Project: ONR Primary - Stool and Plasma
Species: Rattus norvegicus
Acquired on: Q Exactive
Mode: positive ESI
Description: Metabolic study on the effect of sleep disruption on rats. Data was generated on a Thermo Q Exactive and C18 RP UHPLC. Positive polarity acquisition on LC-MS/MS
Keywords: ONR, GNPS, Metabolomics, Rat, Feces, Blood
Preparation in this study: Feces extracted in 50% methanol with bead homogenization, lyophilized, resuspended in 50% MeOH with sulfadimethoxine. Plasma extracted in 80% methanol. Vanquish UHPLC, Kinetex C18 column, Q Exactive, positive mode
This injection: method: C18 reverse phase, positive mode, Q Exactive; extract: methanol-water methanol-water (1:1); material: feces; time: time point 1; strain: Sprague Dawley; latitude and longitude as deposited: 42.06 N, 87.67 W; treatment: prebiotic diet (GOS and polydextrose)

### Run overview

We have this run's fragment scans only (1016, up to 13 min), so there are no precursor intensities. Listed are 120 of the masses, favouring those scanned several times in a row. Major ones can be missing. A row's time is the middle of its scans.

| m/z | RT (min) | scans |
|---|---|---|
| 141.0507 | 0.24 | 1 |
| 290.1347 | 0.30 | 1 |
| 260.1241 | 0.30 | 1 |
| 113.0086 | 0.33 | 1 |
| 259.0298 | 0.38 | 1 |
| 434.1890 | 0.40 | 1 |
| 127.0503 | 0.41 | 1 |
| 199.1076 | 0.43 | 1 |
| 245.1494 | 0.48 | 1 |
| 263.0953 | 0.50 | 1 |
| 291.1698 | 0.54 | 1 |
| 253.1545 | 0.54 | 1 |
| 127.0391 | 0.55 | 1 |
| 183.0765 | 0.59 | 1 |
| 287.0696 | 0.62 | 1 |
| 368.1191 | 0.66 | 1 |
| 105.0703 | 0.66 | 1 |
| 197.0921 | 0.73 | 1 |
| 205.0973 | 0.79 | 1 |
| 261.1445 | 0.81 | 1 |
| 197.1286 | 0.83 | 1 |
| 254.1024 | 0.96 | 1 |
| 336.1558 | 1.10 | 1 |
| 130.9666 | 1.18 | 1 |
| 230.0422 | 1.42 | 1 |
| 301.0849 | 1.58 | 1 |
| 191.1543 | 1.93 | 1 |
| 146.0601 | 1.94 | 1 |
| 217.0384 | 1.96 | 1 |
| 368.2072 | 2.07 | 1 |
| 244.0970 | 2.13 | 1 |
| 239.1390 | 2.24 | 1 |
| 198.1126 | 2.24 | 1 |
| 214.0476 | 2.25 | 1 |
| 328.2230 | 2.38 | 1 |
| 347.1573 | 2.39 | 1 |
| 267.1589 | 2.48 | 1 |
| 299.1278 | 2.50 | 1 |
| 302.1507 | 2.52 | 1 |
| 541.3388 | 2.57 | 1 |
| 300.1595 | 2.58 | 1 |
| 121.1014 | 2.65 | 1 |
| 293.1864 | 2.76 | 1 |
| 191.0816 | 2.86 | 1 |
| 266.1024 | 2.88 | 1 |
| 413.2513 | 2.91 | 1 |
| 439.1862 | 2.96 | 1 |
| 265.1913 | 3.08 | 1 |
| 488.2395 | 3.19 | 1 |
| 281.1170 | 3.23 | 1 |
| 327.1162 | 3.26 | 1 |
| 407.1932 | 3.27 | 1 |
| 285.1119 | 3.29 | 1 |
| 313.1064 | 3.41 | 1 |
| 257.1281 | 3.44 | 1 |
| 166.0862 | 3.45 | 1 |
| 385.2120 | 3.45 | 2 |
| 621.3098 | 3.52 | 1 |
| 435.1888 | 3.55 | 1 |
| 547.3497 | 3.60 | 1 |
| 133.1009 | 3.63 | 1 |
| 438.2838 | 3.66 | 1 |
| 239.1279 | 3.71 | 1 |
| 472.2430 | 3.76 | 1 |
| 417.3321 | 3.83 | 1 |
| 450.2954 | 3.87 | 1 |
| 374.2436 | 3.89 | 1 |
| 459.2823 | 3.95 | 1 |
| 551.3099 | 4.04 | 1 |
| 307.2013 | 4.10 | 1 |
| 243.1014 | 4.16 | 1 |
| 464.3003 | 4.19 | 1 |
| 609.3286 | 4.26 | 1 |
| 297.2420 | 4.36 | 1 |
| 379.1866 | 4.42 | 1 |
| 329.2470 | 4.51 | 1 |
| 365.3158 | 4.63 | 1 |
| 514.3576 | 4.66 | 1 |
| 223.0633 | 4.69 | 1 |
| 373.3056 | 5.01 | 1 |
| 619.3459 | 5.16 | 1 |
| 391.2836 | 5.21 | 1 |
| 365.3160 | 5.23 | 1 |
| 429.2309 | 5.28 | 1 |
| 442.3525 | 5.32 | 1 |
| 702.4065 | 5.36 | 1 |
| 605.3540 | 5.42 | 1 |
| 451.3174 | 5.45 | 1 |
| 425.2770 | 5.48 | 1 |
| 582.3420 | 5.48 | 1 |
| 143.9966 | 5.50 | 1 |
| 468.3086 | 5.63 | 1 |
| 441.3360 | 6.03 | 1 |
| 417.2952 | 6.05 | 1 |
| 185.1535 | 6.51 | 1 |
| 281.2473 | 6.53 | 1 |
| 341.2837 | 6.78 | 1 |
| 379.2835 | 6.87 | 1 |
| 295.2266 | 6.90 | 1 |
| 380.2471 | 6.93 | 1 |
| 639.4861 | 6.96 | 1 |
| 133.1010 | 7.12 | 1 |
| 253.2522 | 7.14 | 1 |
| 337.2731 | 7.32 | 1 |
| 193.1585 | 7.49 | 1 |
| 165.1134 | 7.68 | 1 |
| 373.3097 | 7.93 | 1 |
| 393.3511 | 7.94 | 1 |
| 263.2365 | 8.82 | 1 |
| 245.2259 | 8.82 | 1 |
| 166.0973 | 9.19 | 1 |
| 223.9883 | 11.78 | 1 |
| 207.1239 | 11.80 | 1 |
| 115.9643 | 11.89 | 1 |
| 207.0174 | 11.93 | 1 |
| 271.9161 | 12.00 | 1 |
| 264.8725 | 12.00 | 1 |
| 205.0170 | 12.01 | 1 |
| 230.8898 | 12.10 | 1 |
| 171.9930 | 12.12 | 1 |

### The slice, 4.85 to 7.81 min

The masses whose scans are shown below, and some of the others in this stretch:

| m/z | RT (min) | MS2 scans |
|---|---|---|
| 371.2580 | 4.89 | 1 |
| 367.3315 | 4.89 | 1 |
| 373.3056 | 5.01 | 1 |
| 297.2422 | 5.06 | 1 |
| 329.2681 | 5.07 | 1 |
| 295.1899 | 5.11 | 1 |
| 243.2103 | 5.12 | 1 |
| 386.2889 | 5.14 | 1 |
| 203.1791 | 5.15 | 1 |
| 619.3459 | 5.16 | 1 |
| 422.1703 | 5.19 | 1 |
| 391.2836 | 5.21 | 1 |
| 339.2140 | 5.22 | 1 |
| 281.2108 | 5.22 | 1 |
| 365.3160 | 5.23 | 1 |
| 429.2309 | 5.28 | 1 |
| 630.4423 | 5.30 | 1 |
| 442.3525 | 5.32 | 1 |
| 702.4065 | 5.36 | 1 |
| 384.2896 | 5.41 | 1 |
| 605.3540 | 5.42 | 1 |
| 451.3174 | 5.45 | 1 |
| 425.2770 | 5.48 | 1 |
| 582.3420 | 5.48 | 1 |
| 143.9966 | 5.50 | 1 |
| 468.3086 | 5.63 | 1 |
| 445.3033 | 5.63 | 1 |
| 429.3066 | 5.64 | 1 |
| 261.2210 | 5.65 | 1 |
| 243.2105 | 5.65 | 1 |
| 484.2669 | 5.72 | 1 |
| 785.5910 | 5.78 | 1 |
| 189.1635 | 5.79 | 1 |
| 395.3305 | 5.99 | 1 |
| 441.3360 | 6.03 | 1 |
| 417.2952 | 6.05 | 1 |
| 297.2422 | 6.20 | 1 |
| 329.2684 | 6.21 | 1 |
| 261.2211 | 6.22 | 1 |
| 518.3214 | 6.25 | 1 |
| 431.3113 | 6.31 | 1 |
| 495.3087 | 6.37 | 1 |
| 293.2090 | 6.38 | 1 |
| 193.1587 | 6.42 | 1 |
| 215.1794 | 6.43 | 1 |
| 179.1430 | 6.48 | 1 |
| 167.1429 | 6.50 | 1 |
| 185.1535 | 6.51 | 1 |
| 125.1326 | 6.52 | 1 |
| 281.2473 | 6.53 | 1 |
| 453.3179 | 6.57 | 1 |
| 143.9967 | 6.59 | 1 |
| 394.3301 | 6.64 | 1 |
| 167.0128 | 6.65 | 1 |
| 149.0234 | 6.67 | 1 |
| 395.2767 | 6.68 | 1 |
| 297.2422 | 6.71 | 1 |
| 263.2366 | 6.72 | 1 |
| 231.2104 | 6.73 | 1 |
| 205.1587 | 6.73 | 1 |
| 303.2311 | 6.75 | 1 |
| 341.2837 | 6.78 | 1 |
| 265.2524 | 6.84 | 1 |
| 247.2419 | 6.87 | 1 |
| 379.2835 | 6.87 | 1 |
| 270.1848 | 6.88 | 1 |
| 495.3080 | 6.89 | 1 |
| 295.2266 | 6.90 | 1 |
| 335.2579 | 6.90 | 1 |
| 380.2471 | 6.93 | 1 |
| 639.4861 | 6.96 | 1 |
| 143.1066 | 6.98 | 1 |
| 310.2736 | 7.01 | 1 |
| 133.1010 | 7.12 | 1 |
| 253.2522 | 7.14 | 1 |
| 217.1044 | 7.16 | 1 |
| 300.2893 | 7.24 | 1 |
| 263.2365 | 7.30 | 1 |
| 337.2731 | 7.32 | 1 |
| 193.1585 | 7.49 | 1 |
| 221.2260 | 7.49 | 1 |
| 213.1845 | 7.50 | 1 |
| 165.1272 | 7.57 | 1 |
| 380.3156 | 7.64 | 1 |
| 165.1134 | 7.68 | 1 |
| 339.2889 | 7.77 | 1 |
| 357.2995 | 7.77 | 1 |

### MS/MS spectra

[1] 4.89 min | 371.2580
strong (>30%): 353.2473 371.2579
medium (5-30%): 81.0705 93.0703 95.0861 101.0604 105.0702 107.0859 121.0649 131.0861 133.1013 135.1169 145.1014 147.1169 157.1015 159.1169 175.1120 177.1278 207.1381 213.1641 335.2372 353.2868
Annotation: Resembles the [M+H-H2O]+ spectrum of ChenoDeoxyCholic acid (CC(CCC(=O)O)C1CCC2C3C(O)CC4CC(O)CCC4(C)C3CCC12C, m/z 375.2894); the precursor differs by -H4. Ion formula C24H35O3+. The link is tentative.
Assigned peaks:
m/z 81.0705 C6H9+
m/z 93.0703 C7H9+
m/z 95.0861 C7H11+
m/z 101.0604 C5H9O2+
m/z 105.0702 C8H9+
m/z 107.0859 C8H11+
m/z 131.0861 C10H11+
m/z 133.1013 C10H13+
m/z 135.1169 C10H15+
m/z 145.1014 C11H13+
m/z 147.1169 C11H15+
m/z 157.1015 C12H13+
m/z 159.1169 C12H15+
m/z 175.1120 C12H15O+
m/z 177.1278 C12H17O+
m/z 207.1381 C13H19O2+
m/z 335.2372 C24H31O+
m/z 353.2473 C24H33O2+
m/z 371.2579 precursor

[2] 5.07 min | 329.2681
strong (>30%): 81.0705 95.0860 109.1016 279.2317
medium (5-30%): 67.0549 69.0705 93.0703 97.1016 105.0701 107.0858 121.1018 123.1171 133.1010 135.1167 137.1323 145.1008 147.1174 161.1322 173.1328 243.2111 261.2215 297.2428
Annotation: C19H37O4+; most likely C19H36O4 as [M+H]+. No structure assigned.
Assigned peaks:
m/z 67.0549 C5H7+
m/z 69.0705 C5H9+
m/z 81.0705 C6H9+
m/z 93.0703 C7H9+
m/z 95.0860 C7H11+
m/z 97.1016 C7H13+
m/z 105.0701 C8H9+
m/z 107.0858 C8H11+
m/z 109.1016 C8H13+
m/z 121.1018 C9H13+
m/z 123.1171 C9H15+
m/z 133.1010 C10H13+
m/z 135.1167 C10H15+
m/z 137.1323 C10H17+
m/z 145.1008 C11H13+
m/z 147.1174 C11H15+
m/z 161.1322 C12H17+
m/z 173.1328 C13H17+
m/z 243.2111 C18H27+
m/z 261.2215 C18H29O+
m/z 279.2317 C18H31O2+
m/z 297.2428 C18H33O3+

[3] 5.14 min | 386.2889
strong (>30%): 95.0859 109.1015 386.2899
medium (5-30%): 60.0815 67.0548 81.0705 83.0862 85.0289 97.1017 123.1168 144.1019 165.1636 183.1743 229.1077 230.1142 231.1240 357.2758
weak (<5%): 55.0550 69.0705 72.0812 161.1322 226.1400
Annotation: Composition C21H40NO5+; not identified further.
Assigned peaks:
m/z 55.0550 C4H7+
m/z 60.0815 C3H10N+
m/z 67.0548 C5H7+
m/z 69.0705 C5H9+
m/z 72.0812 C4H10N+
m/z 81.0705 C6H9+
m/z 83.0862 C6H11+
m/z 85.0289 C4H5O2+
m/z 95.0859 C7H11+
m/z 97.1017 C7H13+
m/z 109.1015 C8H13+
m/z 123.1168 C9H15+
m/z 144.1019 C7H14NO2+
m/z 161.1322 C12H17+
m/z 165.1636 C12H21+
m/z 183.1743 C12H23O+
m/z 229.1077 C11H17O5+
m/z 231.1240 C11H19O5+
m/z 386.2899 precursor

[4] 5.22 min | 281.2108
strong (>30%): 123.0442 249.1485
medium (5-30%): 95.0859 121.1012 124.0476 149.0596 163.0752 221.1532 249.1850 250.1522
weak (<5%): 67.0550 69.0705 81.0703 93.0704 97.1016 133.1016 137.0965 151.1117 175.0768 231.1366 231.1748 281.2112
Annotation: Composition C17H29O3+; not identified further.
Assigned peaks:
m/z 69.0705 C5H9+
m/z 95.0859 C7H11+
m/z 121.1012 C9H13+
m/z 123.0442 C7H7O2+
m/z 149.0596 C9H9O2+
m/z 221.1532 C14H21O2+
m/z 231.1748 C16H23O+
m/z 249.1850 C16H25O2+
m/z 281.2112 precursor

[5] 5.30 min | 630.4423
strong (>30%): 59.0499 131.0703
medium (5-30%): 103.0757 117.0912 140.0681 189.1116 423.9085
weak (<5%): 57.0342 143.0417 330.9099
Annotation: C30H64NO12+; most likely C30H60O12 as [M+NH4]+. No structure assigned.
Structure candidates for C30H60O12 [M+NH4]+, most likely first:
CC(O)COC(C)COC(C)COC(C)COC(C)COC(C)COC(C)COC(C)COC(C)COC(C)C(=O)O (in silico): 0.11
CC(O)COC(C)COC(C)COC(C)COC(C)COC(C)COC(C)COC(C)COC(C)COCCC(=O)O: 0.04
something else: 0.85
Assigned peaks:
m/z 57.0342 C3H5O+
m/z 59.0499 C3H7O+
m/z 103.0757 C5H11O2+
m/z 117.0912 C6H13O2+
m/z 131.0703 C6H11O3+
m/z 189.1116 C9H17O4+

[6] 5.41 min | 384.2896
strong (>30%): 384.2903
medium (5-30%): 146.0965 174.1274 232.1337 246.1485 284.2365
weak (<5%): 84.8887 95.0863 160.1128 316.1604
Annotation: Composition C25H38NO2+; not identified further.
Assigned peaks:
m/z 95.0863 C7H11+
m/z 146.0965 C10H12N+
m/z 160.1128 C11H14N+
m/z 174.1274 C12H16N+
m/z 232.1337 C14H18NO2+
m/z 246.1485 C15H20NO2+
m/z 384.2903 precursor

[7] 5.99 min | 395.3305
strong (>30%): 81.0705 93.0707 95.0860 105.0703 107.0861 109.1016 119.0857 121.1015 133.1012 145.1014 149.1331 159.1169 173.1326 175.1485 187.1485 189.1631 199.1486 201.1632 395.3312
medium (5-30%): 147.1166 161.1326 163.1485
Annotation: Composition C28H43O+; not identified further.
Assigned peaks:
m/z 81.0705 C6H9+
m/z 93.0707 C7H9+
m/z 95.0860 C7H11+
m/z 105.0703 C8H9+
m/z 107.0861 C8H11+
m/z 109.1016 C8H13+
m/z 119.0857 C9H11+
m/z 121.1015 C9H13+
m/z 133.1012 C10H13+
m/z 145.1014 C11H13+
m/z 147.1166 C11H15+
m/z 149.1331 C11H17+
m/z 159.1169 C12H15+
m/z 161.1326 C12H17+
m/z 163.1485 C12H19+
m/z 173.1326 C13H17+
m/z 175.1485 C13H19+
m/z 187.1485 C14H19+
m/z 199.1486 C15H19+
m/z 201.1632 C15H21+
m/z 395.3312 precursor

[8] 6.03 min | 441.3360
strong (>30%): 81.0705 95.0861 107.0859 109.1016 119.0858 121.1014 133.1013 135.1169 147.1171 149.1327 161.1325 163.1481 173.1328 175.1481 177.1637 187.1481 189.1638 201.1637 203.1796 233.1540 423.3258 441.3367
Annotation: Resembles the [M+H-2H2O]+ spectrum of Obeticholic acid (CCC1C(O)C2C3CCC(C(C)CCC(=O)O)C3(C)CCC2C2(C)CCC(O)CC12, m/z 385.3101); the precursor differs by +C3H4O. Ion formula C29H45O3+. The scaffold is a hypothesis.
Assigned peaks:
m/z 81.0705 C6H9+
m/z 95.0861 C7H11+
m/z 107.0859 C8H11+
m/z 109.1016 C8H13+
m/z 119.0858 C9H11+
m/z 121.1014 C9H13+
m/z 133.1013 C10H13+
m/z 135.1169 C10H15+
m/z 147.1171 C11H15+
m/z 149.1327 C11H17+
m/z 161.1325 C12H17+
m/z 163.1481 C12H19+
m/z 173.1328 C13H17+
m/z 175.1481 C13H19+
m/z 177.1637 C13H21+
m/z 187.1481 C14H19+
m/z 189.1638 C14H21+
m/z 201.1637 C15H21+
m/z 203.1796 C15H23+
m/z 233.1540 C15H21O2+
m/z 441.3367 precursor

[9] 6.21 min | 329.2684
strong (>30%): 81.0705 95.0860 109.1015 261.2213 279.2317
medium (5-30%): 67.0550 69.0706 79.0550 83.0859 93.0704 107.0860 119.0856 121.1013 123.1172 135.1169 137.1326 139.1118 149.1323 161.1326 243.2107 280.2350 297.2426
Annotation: Level 3: related to FA 18:1;O2, with +CH2 (+14.0157 Da). That gives C19H36O4 ([M+H]+). The link is tentative.
Assigned peaks:
m/z 67.0550 C5H7+
m/z 69.0706 C5H9+
m/z 79.0550 C6H7+
m/z 81.0705 C6H9+
m/z 83.0859 C6H11+
m/z 93.0704 C7H9+
m/z 95.0860 C7H11+
m/z 107.0860 C8H11+
m/z 109.1015 C8H13+
m/z 119.0856 C9H11+
m/z 121.1013 C9H13+
m/z 123.1172 C9H15+
m/z 135.1169 C10H15+
m/z 137.1326 C10H17+
m/z 139.1118 C9H15O+
m/z 149.1323 C11H17+
m/z 161.1326 C12H17+
m/z 261.2213 C18H29O+
m/z 279.2317 C18H31O2+

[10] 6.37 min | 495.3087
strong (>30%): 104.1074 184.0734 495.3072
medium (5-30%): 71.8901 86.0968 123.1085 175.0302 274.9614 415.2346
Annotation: Small ions: 104.1074 C5H14NO+, 86.0968 C5H12N+. Formula: undetermined. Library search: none.

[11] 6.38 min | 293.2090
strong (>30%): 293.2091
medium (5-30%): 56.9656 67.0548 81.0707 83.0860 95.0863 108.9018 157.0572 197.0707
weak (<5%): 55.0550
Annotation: Ion formula probably C16H30NaO3+. Another ion of the same compound would help confirm this.
Assigned peaks:
m/z 55.0550 C4H7+
m/z 67.0548 C5H7+
m/z 81.0707 C6H9+
m/z 83.0860 C6H11+
m/z 95.0863 C7H11+
m/z 293.2091 precursor

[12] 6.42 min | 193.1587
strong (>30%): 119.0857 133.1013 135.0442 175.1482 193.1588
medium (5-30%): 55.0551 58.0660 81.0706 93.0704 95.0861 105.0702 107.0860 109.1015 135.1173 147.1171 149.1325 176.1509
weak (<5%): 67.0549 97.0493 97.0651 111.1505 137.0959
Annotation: C13H21O+; most likely C13H20O as [M+H]+. No structure assigned.
Assigned peaks:
m/z 55.0551 C4H7+
m/z 81.0706 C6H9+
m/z 93.0704 C7H9+
m/z 95.0861 C7H11+
m/z 97.0651 C6H9O+
m/z 105.0702 C8H9+
m/z 107.0860 C8H11+
m/z 109.1015 C8H13+
m/z 119.0857 C9H11+
m/z 133.1013 C10H13+
m/z 135.1173 C10H15+
m/z 137.0959 C9H13O+
m/z 147.1171 C11H15+
m/z 149.1325 C11H17+
m/z 175.1482 C13H19+
m/z 193.1588 precursor

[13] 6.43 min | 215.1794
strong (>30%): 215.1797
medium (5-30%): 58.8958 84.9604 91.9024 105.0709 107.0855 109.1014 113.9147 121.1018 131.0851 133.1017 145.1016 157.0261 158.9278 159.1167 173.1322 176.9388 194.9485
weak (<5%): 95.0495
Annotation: Composition C16H23+; not identified further. This scan alone may not settle the call.
Assigned peaks:
m/z 105.0709 C8H9+
m/z 107.0855 C8H11+
m/z 109.1014 C8H13+
m/z 121.1018 C9H13+
m/z 131.0851 C10H11+
m/z 133.1017 C10H13+
m/z 145.1016 C11H13+
m/z 159.1167 C12H15+
m/z 173.1322 C13H17+
m/z 215.1797 precursor

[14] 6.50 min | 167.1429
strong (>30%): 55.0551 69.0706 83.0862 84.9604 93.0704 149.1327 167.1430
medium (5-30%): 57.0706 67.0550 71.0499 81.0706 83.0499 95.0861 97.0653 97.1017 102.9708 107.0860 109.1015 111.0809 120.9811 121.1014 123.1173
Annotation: Composition C11H19O+; not identified further.
Assigned peaks:
m/z 55.0551 C4H7+
m/z 57.0706 C4H9+
m/z 67.0550 C5H7+
m/z 69.0706 C5H9+
m/z 71.0499 C4H7O+
m/z 81.0706 C6H9+
m/z 83.0499 C5H7O+
m/z 83.0862 C6H11+
m/z 93.0704 C7H9+
m/z 95.0861 C7H11+
m/z 97.0653 C6H9O+
m/z 97.1017 C7H13+
m/z 107.0860 C8H11+
m/z 109.1015 C8H13+
m/z 111.0809 C7H11O+
m/z 121.1014 C9H13+
m/z 123.1173 C9H15+
m/z 149.1327 C11H17+
m/z 167.1430 precursor

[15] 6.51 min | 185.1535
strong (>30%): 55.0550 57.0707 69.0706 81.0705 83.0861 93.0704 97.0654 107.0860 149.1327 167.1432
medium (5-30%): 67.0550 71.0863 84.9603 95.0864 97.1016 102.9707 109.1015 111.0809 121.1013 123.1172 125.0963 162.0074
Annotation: Likely delta-Undecalactone, CCCCCCC1CCCC(=O)O1 or a close isomer (C11H20O2, [M+H]+).
Structure candidates, most likely first:
delta-Undecalactone, CCCCCCC1CCCC(=O)O1 as [M+H]+: 0.31
11-hydroxyundecanoic acid, O=C(O)CCCCCCCCCCO as [M+H-H2O]+: 0.06
CCCCCCC1(C)CCC(=O)O1 as [M+H]+: 0.04
something else: 0.59
Assigned peaks:
m/z 55.0550 C4H7+
m/z 57.0707 C4H9+
m/z 67.0550 C5H7+
m/z 69.0706 C5H9+
m/z 71.0863 C5H11+
m/z 81.0705 C6H9+
m/z 83.0861 C6H11+
m/z 93.0704 C7H9+
m/z 95.0864 C7H11+
m/z 97.0654 C6H9O+
m/z 97.1016 C7H13+
m/z 107.0860 C8H11+
m/z 109.1015 C8H13+
m/z 111.0809 C7H11O+
m/z 121.1013 C9H13+
m/z 123.1172 C9H15+
m/z 125.0963 C8H13O+
m/z 149.1327 C11H17+
m/z 167.1432 C11H19O+

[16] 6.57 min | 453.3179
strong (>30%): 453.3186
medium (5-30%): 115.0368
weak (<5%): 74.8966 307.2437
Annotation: Ion formula probably C24H46NaO6+.
Structure candidates for C24H46O6 [M+Na]+, most likely first:
Sorbitan stearate, CCCCCCCCCCCCCCCCCC(=O)OCC(O)C1OCC(O)C1O: 0.11
something else: 0.89
Assigned peaks:
m/z 115.0368 C3H8NaO3+
m/z 453.3186 precursor

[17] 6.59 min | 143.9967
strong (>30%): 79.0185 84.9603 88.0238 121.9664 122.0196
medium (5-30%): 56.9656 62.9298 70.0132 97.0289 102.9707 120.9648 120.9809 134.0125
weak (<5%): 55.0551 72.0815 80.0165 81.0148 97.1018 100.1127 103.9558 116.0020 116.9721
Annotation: Small ions: 97.0289 C5H5O2+, 79.0185 C5H3O+. Formula: undetermined. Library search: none.

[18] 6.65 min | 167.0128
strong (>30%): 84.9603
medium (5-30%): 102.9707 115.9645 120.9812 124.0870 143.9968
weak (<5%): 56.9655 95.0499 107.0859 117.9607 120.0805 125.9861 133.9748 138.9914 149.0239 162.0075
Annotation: Likely inorganic or metal-containing ion.

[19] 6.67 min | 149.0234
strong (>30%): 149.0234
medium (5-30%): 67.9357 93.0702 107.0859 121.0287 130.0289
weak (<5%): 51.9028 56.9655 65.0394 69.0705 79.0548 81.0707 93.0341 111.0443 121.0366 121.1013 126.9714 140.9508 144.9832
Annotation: Ion formula probably C8H5O3+.

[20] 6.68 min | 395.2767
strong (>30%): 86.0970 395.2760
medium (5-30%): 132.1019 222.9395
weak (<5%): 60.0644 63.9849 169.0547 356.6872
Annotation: Small ions: 132.1019 C6H14NO2+, 86.0970 C5H12N+. Formula: undetermined. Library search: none.

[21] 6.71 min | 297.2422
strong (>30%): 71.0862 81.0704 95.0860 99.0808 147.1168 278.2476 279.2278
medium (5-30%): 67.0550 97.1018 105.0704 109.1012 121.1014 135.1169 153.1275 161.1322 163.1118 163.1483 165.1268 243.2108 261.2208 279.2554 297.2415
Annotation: Tentatively the lipid FA 18:2;O (C18H32O3, [M+H]+).
Assigned peaks:
m/z 67.0550 C5H7+
m/z 71.0862 C5H11+
m/z 81.0704 C6H9+
m/z 95.0860 C7H11+
m/z 97.1018 C7H13+
m/z 99.0808 C6H11O+
m/z 105.0704 C8H9+
m/z 109.1012 C8H13+
m/z 121.1014 C9H13+
m/z 135.1169 C10H15+
m/z 147.1168 C11H15+
m/z 153.1275 C10H17O+
m/z 161.1322 C12H17+
m/z 163.1118 C11H15O+
m/z 163.1483 C12H19+
m/z 165.1268 C11H17O+
m/z 243.2108 C18H27+
m/z 261.2208 C18H29O+
m/z 297.2415 precursor

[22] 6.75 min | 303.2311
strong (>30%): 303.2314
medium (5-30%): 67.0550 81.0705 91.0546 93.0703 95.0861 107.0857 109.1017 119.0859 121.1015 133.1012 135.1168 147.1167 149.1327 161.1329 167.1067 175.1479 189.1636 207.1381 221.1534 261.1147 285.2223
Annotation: Composition C20H31O2+; not identified further.
Assigned peaks:
m/z 67.0550 C5H7+
m/z 81.0705 C6H9+
m/z 91.0546 C7H7+
m/z 93.0703 C7H9+
m/z 95.0861 C7H11+
m/z 107.0857 C8H11+
m/z 109.1017 C8H13+
m/z 119.0859 C9H11+
m/z 121.1015 C9H13+
m/z 133.1012 C10H13+
m/z 135.1168 C10H15+
m/z 147.1167 C11H15+
m/z 149.1327 C11H17+
m/z 161.1329 C12H17+
m/z 167.1067 C10H15O2+
m/z 175.1479 C13H19+
m/z 189.1636 C14H21+
m/z 207.1381 C13H19O2+
m/z 221.1534 C14H21O2+
m/z 285.2223 C20H29O+
m/z 303.2314 precursor

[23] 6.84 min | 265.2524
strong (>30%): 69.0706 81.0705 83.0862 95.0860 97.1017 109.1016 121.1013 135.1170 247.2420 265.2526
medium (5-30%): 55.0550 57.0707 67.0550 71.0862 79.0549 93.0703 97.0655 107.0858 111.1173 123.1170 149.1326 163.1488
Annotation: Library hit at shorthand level: FA 18:1 | C18H34O2 | [M+H-H2O]+.
Assigned peaks:
m/z 55.0550 C4H7+
m/z 57.0707 C4H9+
m/z 67.0550 C5H7+
m/z 69.0706 C5H9+
m/z 71.0862 C5H11+
m/z 79.0549 C6H7+
m/z 81.0705 C6H9+
m/z 83.0862 C6H11+
m/z 93.0703 C7H9+
m/z 95.0860 C7H11+
m/z 97.0655 C6H9O+
m/z 97.1017 C7H13+
m/z 107.0858 C8H11+
m/z 109.1016 C8H13+
m/z 111.1173 C8H15+
m/z 121.1013 C9H13+
m/z 123.1170 C9H15+
m/z 135.1170 C10H15+
m/z 149.1326 C11H17+
m/z 163.1488 C12H19+
m/z 247.2420 C18H31+
m/z 265.2526 precursor

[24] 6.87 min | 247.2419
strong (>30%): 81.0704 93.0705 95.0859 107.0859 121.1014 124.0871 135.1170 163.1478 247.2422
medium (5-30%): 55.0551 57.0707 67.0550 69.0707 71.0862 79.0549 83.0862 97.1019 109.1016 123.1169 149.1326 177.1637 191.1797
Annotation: Appears at about the same time as scan 23, and together they fit one molecule, C18H34O2, as [M+H-H2O]+ there and [M+H-2H2O]+ here. That would make the ion C18H31+.
Assigned peaks:
m/z 55.0551 C4H7+
m/z 57.0707 C4H9+
m/z 67.0550 C5H7+
m/z 69.0707 C5H9+
m/z 71.0862 C5H11+
m/z 79.0549 C6H7+
m/z 81.0704 C6H9+
m/z 83.0862 C6H11+
m/z 93.0705 C7H9+
m/z 95.0859 C7H11+
m/z 97.1019 C7H13+
m/z 107.0859 C8H11+
m/z 109.1016 C8H13+
m/z 121.1014 C9H13+
m/z 123.1169 C9H15+
m/z 135.1170 C10H15+
m/z 149.1326 C11H17+
m/z 163.1478 C12H19+
m/z 177.1637 C13H21+
m/z 191.1797 C14H23+
m/z 247.2422 precursor

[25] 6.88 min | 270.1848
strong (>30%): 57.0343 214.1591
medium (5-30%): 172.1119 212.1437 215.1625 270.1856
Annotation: C18H24NO+; most likely C18H23NO as [M+H]+. No structure assigned.
Assigned peaks:
m/z 57.0343 C3H5O+
m/z 172.1119 C12H14N+
m/z 212.1437 C15H18N+
m/z 214.1591 C15H20N+
m/z 270.1856 precursor

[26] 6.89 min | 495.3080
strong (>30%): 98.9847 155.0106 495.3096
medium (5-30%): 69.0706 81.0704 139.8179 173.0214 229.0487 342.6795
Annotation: C24H48O8P+; most likely C24H47O8P as [M+H]+. No structure assigned.
Assigned peaks:
m/z 69.0706 C5H9+
m/z 81.0704 C6H9+
m/z 98.9847 H4O4P+
m/z 155.0106 C3H8O5P+
m/z 173.0214 C3H10O6P+
m/z 495.3096 precursor

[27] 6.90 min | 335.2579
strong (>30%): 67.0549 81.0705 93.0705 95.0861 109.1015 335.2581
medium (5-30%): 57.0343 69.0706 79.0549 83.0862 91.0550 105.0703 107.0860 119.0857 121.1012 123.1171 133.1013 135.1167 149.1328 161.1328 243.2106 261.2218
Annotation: Composition C21H35O3+; not identified further.
Assigned peaks:
m/z 57.0343 C3H5O+
m/z 67.0549 C5H7+
m/z 69.0706 C5H9+
m/z 79.0549 C6H7+
m/z 81.0705 C6H9+
m/z 83.0862 C6H11+
m/z 91.0550 C7H7+
m/z 93.0705 C7H9+
m/z 95.0861 C7H11+
m/z 105.0703 C8H9+
m/z 107.0860 C8H11+
m/z 109.1015 C8H13+
m/z 119.0857 C9H11+
m/z 121.1012 C9H13+
m/z 123.1171 C9H15+
m/z 133.1013 C10H13+
m/z 135.1167 C10H15+
m/z 149.1328 C11H17+
m/z 161.1328 C12H17+
m/z 243.2106 C18H27+
m/z 261.2218 C18H29O+
m/z 335.2581 precursor

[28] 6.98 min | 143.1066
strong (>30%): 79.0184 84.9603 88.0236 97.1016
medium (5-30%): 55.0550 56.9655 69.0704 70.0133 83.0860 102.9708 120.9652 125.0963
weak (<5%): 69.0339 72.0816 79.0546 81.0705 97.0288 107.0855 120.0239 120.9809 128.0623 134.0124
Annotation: C8H15O2+; most likely C8H14O2 as [M+H]+. No structure assigned. Some main peaks are unassigned, so the spectrum may be mixed.

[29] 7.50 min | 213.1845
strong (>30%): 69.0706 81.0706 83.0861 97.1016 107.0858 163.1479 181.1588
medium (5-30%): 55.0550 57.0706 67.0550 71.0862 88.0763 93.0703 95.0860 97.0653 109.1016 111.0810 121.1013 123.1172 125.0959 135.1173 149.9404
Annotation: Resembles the [M+H-H2O]+ spectrum of 12-Hydroxy lauric acid (O=C(O)CCCCCCCCCCCO, m/z 199.1693); the precursor differs by +CH2. Ion formula C13H25O2+. Most simply one more CH2 (methylated form or homolog), position undetermined. Treat the relationship as a lead only.
Assigned peaks:
m/z 55.0550 C4H7+
m/z 57.0706 C4H9+
m/z 67.0550 C5H7+
m/z 69.0706 C5H9+
m/z 71.0862 C5H11+
m/z 81.0706 C6H9+
m/z 83.0861 C6H11+
m/z 93.0703 C7H9+
m/z 95.0860 C7H11+
m/z 97.0653 C6H9O+
m/z 97.1016 C7H13+
m/z 107.0858 C8H11+
m/z 109.1016 C8H13+
m/z 111.0810 C7H11O+
m/z 123.1172 C9H15+
m/z 125.0959 C8H13O+
m/z 135.1173 C10H15+
m/z 163.1479 C12H19+
m/z 181.1588 C12H21O+

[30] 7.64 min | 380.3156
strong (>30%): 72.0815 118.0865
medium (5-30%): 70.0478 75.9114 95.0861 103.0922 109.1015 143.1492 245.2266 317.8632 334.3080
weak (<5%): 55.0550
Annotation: C23H42NO3+; most likely C23H41NO3 as [M+H]+. No structure assigned. Likely class: Carboxylic acids and derivatives.
Assigned peaks:
m/z 55.0550 C4H7+
m/z 72.0815 C4H10N+
m/z 95.0861 C7H11+
m/z 109.1015 C8H13+
m/z 118.0865 C5H12NO2+
m/z 245.2266 C18H29+

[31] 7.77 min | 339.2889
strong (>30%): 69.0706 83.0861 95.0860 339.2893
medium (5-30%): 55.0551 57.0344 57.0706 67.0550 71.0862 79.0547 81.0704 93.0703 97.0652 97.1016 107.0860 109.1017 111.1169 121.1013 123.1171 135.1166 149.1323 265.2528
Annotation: Composition C21H39O3+; not identified further.
Assigned peaks:
m/z 55.0551 C4H7+
m/z 57.0344 C3H5O+
m/z 57.0706 C4H9+
m/z 67.0550 C5H7+
m/z 69.0706 C5H9+
m/z 71.0862 C5H11+
m/z 79.0547 C6H7+
m/z 81.0704 C6H9+
m/z 83.0861 C6H11+
m/z 93.0703 C7H9+
m/z 95.0860 C7H11+
m/z 97.0652 C6H9O+
m/z 97.1016 C7H13+
m/z 107.0860 C8H11+
m/z 109.1017 C8H13+
m/z 111.1169 C8H15+
m/z 121.1013 C9H13+
m/z 123.1171 C9H15+
m/z 135.1166 C10H15+
m/z 149.1323 C11H17+
m/z 265.2528 C18H33O+
m/z 339.2893 precursor

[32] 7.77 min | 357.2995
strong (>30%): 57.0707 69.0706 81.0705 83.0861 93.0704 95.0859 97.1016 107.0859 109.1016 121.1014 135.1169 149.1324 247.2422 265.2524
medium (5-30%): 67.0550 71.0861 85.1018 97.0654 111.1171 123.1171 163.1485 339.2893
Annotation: Tentatively the lipid MG 18:1 (C21H40O4, [M+H]+).
Assigned peaks:
m/z 57.0707 C4H9+
m/z 67.0550 C5H7+
m/z 69.0706 C5H9+
m/z 71.0861 C5H11+
m/z 81.0705 C6H9+
m/z 83.0861 C6H11+
m/z 85.1018 C6H13+
m/z 93.0704 C7H9+
m/z 95.0859 C7H11+
m/z 97.0654 C6H9O+
m/z 97.1016 C7H13+
m/z 107.0859 C8H11+
m/z 109.1016 C8H13+
m/z 111.1171 C8H15+
m/z 121.1014 C9H13+
m/z 123.1171 C9H15+
m/z 135.1169 C10H15+
m/z 149.1324 C11H17+
m/z 163.1485 C12H19+
m/z 247.2422 C18H31+
m/z 265.2524 C18H33O+
m/z 339.2893 C21H39O3+

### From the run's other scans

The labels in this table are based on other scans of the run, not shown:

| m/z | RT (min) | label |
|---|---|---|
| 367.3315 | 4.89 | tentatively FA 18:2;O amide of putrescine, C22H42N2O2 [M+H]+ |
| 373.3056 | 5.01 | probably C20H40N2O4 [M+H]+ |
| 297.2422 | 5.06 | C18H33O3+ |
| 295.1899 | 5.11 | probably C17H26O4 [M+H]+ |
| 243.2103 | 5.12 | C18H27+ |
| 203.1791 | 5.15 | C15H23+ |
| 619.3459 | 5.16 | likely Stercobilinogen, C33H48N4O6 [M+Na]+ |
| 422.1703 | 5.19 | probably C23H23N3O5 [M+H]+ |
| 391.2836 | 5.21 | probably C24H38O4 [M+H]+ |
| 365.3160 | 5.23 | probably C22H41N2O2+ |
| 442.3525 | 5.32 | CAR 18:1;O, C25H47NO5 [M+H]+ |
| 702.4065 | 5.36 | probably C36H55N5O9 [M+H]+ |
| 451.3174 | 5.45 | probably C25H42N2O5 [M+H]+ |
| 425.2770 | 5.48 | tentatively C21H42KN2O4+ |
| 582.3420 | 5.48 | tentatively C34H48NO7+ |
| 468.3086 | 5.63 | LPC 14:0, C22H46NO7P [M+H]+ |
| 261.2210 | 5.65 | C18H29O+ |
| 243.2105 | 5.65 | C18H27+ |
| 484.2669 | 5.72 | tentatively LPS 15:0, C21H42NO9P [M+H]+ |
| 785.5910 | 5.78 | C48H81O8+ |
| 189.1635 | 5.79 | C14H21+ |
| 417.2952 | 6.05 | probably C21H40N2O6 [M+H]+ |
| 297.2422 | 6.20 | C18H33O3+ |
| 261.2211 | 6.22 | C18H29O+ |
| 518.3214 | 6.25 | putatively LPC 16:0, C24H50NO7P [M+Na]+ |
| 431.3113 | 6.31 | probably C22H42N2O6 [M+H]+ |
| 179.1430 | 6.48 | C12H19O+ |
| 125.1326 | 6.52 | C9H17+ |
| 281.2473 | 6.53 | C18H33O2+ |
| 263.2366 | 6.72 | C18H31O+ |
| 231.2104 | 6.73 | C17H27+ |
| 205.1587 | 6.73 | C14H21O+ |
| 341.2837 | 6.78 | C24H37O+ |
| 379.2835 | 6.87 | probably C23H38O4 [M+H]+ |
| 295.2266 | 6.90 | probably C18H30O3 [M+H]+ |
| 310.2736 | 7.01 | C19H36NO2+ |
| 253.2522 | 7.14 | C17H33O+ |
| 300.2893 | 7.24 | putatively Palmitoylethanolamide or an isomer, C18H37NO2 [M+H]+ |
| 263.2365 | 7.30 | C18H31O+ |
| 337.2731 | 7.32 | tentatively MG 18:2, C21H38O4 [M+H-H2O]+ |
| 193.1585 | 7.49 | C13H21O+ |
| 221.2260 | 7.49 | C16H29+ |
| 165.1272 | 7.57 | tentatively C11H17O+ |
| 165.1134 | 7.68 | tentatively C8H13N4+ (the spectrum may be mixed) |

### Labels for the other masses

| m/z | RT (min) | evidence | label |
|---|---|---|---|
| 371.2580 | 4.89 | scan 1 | C24H35O3+ |
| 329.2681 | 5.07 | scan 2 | probably C19H36O4 [M+H]+ |
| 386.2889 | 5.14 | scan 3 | C21H40NO5+ |
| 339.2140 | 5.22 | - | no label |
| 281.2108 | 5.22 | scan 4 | C17H29O3+ |
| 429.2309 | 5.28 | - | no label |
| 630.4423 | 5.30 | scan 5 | probably C30H60O12 [M+NH4]+ |
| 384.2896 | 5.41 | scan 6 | C25H38NO2+ |
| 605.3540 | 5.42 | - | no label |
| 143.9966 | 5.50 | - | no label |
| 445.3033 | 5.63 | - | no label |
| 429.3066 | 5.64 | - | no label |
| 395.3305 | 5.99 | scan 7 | C28H43O+ |
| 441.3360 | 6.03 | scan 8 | C29H45O3+ |
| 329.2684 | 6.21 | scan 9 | probably C19H36O4 [M+H]+ |
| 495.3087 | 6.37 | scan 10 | no label |
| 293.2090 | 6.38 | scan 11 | tentatively C16H30NaO3+ |
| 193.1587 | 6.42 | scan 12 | probably C13H20O [M+H]+ |
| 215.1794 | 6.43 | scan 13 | probably C16H23+ |
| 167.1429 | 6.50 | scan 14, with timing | probably [M+H-H2O]+ of the molecule that gives 185.1535 (likely delta-Undecalactone or an isomer) |
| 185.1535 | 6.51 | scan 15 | likely delta-Undecalactone or an isomer, C11H20O2 [M+H]+ |
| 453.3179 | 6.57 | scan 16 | tentatively C24H46NaO6+ |
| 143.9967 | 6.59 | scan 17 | no label |
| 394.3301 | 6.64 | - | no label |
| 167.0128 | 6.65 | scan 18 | probably an inorganic or metal-containing ion |
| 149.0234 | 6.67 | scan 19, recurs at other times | tentatively C8H5O3+ (perhaps background, or a peak's tail) |
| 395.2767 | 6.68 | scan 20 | no label |
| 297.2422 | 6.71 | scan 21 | tentatively FA 18:2;O, C18H32O3 [M+H]+ |
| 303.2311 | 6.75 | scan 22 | C20H31O2+ |
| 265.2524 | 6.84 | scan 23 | putatively FA 18:1, C18H34O2 [M+H-H2O]+ |
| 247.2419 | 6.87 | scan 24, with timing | probably [M+H-2H2O]+ of the molecule that gives 265.2524 (putatively FA 18:1) |
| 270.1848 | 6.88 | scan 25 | probably C18H23NO [M+H]+ |
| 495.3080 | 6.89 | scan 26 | probably C24H47O8P [M+H]+ |
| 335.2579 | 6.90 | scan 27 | C21H35O3+ |
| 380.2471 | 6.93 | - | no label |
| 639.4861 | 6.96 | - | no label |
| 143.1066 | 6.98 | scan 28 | probably C8H14O2 [M+H]+ (the spectrum may be mixed) |
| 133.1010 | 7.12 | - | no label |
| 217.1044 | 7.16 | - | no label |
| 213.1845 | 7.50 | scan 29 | C13H25O2+ |
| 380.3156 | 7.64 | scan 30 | probably C23H41NO3 [M+H]+ |
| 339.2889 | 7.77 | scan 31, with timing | probably [M+H-H2O]+ of the molecule that gives 357.2995 (tentatively MG 18:1) |
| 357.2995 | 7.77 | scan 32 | tentatively MG 18:1, C21H40O4 [M+H]+ |

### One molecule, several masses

- At 6.51 min, 2 masses probably come from one molecule, likely delta-Undecalactone or an isomer (C11H20O2): 185.1535 [M+H]+ and 167.1429 [M+H-H2O]+.
- At 6.84 min, 2 masses probably come from one molecule, putatively FA 18:1 (C18H34O2): 265.2524 [M+H-H2O]+ and 247.2419 [M+H-2H2O]+.
- At 7.77 min, 2 masses probably come from one molecule, tentatively MG 18:1 (C21H40O4): 357.2995 [M+H]+ and 339.2889 [M+H-H2O]+.